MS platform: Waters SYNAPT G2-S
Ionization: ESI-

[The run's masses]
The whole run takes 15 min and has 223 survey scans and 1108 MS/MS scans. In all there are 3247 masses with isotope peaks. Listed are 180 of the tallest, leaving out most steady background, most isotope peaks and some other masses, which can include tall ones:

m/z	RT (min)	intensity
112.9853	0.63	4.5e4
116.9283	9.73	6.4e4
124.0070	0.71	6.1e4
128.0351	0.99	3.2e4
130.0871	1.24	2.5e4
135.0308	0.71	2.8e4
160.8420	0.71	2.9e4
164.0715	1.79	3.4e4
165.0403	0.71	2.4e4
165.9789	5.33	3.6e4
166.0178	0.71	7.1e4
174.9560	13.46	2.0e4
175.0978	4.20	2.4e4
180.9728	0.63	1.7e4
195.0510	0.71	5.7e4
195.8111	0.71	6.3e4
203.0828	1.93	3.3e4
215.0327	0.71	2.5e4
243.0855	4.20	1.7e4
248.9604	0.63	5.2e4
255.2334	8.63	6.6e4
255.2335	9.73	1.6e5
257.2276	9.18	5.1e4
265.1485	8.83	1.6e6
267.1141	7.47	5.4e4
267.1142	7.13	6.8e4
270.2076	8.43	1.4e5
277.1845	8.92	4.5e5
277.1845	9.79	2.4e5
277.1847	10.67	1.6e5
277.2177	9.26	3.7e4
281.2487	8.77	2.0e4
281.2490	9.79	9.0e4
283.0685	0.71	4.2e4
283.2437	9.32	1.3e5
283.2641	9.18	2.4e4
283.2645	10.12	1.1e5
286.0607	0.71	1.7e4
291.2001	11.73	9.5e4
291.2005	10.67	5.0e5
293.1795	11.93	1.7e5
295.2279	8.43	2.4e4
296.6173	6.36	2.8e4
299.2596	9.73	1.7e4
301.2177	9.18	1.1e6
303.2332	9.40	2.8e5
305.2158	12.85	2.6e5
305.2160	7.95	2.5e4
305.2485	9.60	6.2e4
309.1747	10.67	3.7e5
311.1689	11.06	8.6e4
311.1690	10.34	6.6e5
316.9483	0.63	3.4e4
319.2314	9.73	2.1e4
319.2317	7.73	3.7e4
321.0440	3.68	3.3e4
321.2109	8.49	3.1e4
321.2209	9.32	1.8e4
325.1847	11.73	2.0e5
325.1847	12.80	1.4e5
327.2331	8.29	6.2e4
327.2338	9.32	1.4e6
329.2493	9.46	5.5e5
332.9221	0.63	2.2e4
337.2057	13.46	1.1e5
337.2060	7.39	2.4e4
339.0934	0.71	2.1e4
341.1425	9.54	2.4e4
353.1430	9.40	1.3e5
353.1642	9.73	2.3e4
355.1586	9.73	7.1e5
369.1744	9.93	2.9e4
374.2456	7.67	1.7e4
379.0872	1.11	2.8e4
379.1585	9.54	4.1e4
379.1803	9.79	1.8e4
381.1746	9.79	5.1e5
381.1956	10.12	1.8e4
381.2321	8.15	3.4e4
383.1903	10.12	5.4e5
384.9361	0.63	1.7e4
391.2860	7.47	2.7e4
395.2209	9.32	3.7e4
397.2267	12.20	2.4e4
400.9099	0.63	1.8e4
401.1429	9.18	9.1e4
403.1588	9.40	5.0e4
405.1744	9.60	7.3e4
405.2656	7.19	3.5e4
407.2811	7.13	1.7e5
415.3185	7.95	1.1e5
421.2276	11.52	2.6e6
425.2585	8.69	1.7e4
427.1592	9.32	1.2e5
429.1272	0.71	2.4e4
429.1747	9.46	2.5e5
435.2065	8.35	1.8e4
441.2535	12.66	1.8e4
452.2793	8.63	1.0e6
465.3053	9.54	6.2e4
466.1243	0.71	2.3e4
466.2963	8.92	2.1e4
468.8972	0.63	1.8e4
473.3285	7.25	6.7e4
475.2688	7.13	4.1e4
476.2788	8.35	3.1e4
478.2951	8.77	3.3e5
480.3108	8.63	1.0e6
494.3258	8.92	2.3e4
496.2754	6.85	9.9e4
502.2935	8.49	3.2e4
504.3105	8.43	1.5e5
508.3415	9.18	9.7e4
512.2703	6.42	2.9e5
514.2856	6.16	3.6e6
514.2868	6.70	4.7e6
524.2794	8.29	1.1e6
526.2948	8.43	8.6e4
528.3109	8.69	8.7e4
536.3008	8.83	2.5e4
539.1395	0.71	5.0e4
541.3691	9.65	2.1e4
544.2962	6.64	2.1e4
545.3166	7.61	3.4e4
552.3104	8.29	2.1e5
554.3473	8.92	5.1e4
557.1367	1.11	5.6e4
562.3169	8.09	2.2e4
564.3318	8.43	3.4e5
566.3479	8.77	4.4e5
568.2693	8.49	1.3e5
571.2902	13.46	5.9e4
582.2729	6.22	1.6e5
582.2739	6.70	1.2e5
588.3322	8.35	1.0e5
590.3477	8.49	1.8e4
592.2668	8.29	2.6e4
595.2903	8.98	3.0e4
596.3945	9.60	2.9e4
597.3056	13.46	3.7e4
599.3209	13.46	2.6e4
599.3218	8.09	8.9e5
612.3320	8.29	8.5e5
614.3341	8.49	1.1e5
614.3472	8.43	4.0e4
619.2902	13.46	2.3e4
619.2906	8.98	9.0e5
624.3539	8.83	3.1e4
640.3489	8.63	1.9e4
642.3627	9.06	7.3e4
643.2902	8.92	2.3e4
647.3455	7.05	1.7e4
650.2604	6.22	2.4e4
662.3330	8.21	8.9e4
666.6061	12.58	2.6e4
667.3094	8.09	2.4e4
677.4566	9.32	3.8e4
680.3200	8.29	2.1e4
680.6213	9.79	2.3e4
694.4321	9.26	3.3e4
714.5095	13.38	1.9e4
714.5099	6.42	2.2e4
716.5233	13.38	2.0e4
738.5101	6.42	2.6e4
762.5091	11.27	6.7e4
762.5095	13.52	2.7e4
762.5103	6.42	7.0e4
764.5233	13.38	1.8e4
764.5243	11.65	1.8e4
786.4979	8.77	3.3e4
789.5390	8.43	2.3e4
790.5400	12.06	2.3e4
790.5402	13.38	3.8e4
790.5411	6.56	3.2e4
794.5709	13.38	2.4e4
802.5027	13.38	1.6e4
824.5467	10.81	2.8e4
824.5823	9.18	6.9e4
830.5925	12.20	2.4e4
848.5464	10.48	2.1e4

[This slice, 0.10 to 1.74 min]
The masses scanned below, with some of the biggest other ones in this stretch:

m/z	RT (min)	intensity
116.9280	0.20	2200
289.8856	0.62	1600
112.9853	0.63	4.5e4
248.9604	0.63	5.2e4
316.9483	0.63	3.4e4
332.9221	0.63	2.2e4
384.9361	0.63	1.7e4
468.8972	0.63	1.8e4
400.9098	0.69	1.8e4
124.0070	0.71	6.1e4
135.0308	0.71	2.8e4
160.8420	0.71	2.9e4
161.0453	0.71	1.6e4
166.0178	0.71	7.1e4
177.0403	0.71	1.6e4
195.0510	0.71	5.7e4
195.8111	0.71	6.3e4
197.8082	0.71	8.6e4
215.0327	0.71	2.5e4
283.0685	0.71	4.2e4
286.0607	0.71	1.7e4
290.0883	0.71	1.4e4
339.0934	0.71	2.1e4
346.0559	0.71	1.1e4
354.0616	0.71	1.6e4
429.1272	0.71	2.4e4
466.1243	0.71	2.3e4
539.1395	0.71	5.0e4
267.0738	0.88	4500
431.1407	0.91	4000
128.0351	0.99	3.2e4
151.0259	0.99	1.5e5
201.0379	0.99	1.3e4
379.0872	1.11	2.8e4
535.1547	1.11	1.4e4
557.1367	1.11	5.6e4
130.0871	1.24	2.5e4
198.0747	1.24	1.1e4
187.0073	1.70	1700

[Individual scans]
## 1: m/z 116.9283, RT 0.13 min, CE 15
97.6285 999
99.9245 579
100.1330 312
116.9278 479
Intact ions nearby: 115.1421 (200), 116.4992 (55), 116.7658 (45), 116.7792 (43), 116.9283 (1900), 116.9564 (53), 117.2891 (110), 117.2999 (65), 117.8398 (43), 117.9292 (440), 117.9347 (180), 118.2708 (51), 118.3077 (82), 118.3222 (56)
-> Likely inorganic or metal-containing ion. This scan alone may not settle the call.

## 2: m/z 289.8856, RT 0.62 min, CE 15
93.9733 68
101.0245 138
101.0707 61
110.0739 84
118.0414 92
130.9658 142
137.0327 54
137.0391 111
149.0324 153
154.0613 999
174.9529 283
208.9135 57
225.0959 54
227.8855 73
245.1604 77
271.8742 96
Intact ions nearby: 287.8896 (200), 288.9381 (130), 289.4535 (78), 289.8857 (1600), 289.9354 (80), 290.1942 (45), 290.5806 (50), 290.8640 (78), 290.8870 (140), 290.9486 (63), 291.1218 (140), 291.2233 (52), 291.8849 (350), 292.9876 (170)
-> Not annotated.

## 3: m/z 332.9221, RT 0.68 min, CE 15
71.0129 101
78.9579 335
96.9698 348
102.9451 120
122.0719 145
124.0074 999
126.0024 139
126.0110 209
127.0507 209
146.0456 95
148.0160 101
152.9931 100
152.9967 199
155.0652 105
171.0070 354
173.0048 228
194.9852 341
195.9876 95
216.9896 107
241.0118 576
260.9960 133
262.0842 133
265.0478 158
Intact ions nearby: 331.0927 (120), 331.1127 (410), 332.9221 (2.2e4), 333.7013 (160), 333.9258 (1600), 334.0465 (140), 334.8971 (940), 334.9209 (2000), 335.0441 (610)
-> Not annotated.

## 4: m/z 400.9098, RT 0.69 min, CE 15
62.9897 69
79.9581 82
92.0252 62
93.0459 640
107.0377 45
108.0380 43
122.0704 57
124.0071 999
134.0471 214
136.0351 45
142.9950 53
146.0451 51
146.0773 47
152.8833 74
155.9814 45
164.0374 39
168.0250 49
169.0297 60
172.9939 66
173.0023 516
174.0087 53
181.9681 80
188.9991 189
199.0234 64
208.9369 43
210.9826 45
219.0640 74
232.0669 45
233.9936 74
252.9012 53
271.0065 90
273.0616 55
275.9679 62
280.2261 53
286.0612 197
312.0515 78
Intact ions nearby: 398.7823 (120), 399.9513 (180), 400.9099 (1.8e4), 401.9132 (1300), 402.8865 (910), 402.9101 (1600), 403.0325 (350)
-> Not annotated.

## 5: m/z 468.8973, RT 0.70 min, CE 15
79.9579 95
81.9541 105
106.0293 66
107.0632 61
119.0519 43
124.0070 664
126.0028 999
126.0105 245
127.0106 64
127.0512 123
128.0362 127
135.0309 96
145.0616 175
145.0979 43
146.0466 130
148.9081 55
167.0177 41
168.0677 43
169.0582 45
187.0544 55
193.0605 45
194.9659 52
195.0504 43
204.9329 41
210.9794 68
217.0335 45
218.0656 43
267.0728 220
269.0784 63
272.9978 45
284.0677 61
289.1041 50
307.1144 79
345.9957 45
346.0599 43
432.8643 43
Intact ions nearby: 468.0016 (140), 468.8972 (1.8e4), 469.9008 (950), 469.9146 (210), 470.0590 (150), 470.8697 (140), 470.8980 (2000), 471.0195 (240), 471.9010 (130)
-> No annotation.

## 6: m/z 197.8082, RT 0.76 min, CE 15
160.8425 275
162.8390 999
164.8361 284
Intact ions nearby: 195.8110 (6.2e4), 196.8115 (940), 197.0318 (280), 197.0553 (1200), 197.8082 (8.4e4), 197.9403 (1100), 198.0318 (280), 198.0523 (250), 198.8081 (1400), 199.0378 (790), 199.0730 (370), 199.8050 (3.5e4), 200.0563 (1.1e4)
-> Likely inorganic or metal-containing ion.

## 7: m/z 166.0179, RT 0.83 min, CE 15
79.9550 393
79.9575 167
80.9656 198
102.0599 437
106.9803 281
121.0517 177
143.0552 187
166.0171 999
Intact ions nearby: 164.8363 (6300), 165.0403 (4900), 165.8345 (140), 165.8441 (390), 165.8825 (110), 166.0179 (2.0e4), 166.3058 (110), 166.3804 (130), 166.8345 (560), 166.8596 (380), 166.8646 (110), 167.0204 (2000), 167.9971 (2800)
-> Tentative composition C4H8NO4S-. This scan alone may not settle the call.

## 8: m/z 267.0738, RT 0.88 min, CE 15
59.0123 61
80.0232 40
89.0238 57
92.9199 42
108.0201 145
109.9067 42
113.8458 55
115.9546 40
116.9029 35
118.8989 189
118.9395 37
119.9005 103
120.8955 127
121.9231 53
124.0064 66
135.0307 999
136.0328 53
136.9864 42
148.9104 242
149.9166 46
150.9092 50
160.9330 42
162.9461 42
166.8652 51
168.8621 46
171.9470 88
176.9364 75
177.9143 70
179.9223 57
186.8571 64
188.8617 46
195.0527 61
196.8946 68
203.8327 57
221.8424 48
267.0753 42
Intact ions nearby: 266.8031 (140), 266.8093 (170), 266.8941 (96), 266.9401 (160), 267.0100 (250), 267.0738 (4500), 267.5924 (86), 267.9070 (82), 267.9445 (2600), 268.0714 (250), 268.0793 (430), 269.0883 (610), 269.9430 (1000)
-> Composition C10H11N4O5-; not identified further.
Fragment ions:
  89.0238 = C3H5O3-
  108.0201 = C4H2N3O-
  135.0307 = C5H3N4O-
  195.0527 = C7H7N4O3- (loss of C3H4O2)
  267.0753 = C10H11N4O5- (precursor)

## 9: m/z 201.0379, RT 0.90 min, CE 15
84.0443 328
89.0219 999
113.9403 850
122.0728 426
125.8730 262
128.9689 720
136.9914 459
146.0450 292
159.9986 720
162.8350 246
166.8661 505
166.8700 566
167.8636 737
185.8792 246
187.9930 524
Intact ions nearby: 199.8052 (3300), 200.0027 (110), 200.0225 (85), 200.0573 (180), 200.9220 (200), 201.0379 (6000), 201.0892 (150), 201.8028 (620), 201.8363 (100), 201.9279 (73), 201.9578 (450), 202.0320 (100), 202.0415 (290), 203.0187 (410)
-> Tentative composition C6H10NaO6-. Another ion of the same compound would help confirm this. Some main peaks are unassigned, so the spectrum may be mixed.

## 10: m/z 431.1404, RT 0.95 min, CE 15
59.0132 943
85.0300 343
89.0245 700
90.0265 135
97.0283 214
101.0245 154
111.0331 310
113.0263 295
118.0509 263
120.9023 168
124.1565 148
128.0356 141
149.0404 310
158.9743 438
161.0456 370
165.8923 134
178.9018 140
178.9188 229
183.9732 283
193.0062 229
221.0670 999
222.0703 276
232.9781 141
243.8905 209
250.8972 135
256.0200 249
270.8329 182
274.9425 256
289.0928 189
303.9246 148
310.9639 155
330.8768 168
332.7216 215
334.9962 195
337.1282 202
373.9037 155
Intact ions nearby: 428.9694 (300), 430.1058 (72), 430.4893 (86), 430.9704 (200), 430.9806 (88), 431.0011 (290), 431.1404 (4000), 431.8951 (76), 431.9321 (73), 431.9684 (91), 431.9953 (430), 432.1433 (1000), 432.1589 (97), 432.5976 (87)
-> Tentative composition C15H27O14-. This scan alone may not settle the call. Some main peaks are unassigned, so the spectrum may be mixed.

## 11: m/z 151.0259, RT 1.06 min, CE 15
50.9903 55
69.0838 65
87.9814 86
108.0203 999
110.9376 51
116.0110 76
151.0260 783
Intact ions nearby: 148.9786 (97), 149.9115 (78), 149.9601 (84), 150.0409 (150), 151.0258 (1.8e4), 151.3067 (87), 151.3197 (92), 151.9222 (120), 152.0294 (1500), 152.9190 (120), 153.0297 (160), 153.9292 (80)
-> Ion C5H3N4O2-, likely [M-H]- of C5H4N4O2; structure open. This scan alone may not settle the call.
Possible structures for C5H4N4O2 [M-H]- (probability):
  Oxypurinol, O=c1nc2[nH][nH]cc-2c(=O)[nH]1 (31%)
  not listed (69%)
Fragment ions:
  108.0203 = C4H2N3O- (loss of HNCO)
  151.0260 = C5H3N4O2- (precursor)

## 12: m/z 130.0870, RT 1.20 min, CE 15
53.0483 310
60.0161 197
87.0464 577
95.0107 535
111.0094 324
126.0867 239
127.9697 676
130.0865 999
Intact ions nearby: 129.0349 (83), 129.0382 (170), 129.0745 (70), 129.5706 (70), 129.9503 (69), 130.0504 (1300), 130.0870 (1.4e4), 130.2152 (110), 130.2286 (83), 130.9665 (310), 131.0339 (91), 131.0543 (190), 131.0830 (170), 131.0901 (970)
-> Tentative composition C6H12NO2-. This scan alone may not settle the call. Some main peaks are unassigned, so the spectrum may be mixed.

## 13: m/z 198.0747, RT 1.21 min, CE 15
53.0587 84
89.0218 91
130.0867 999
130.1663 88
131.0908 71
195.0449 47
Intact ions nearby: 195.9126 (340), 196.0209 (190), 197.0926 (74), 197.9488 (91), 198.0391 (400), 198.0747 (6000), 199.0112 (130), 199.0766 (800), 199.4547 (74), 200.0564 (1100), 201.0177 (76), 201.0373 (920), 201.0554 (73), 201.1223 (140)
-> Tentative composition C7H13NNaO4-. Another ion of the same compound would help confirm this.
Fragment ions:
  130.0867 = C6H12NO2- (loss of CHNaO2)

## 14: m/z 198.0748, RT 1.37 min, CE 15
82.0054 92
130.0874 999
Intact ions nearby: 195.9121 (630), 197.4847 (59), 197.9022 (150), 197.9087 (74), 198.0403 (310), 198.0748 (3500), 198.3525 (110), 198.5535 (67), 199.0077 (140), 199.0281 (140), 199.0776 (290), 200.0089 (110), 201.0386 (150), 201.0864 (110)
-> Tentative composition C7H13NNaO4-. Another ion of the same compound would help confirm this.
Fragment ions:
  130.0874 = C6H12NO2- (loss of CHNaO2)

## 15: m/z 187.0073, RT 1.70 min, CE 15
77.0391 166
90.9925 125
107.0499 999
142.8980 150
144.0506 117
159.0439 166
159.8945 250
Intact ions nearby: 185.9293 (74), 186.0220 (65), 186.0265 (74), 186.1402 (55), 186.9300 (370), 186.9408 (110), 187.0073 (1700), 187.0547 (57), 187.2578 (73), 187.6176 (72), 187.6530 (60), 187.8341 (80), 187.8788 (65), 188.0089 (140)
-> Ion C7H7O4S-, likely [M-H]- of C7H8O4S; structure open.
Possible structures for C7H8O4S [M-H]- (probability):
  p-Cresol sulfate, Cc1ccc(OS(=O)(=O)O)cc1 (30%)
  o-cresol sulfate, Cc1ccccc1OS(=O)(=O)O (5%)
  4-methyl-5-oxocyclohexa-1,3-diene-1-sulfonic acid, CC1=CC=C(S(=O)(=O)O)CC1=O (3%)
  not listed (62%)
Fragment ions:
  77.0391 = C6H5-
  107.0499 = C7H7O- (loss of SO3)

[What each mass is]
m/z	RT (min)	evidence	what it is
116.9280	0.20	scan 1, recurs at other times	probably an inorganic or metal-containing ion (perhaps background, or a peak's tail)
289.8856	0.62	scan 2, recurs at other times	unlabelled (perhaps background, or a peak's tail)
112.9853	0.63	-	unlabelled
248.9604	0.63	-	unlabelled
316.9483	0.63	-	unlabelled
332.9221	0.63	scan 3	unlabelled
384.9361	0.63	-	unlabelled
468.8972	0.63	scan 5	unlabelled
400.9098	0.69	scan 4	unlabelled
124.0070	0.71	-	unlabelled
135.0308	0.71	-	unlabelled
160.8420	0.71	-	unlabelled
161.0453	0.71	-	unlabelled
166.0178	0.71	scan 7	tentatively C4H8NO4S-
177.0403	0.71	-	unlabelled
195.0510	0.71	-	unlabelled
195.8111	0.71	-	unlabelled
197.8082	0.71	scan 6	probably an inorganic or metal-containing ion
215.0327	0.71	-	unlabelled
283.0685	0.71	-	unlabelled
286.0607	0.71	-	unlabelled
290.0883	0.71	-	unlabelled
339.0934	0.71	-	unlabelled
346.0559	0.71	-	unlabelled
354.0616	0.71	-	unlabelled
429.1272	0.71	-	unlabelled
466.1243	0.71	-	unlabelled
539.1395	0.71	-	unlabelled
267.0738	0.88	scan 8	C10H11N4O5-
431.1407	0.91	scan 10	tentatively C15H27O14- (the spectrum may be mixed)
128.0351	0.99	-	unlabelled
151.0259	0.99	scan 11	probably C5H4N4O2 [M-H]-
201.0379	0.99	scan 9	tentatively C6H10NaO6- (the spectrum may be mixed)
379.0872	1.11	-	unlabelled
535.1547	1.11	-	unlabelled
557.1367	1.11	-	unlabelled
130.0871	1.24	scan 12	tentatively C6H12NO2- (the spectrum may be mixed)
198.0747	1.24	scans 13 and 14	tentatively C7H13NNaO4-
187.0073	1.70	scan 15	probably C7H8O4S [M-H]-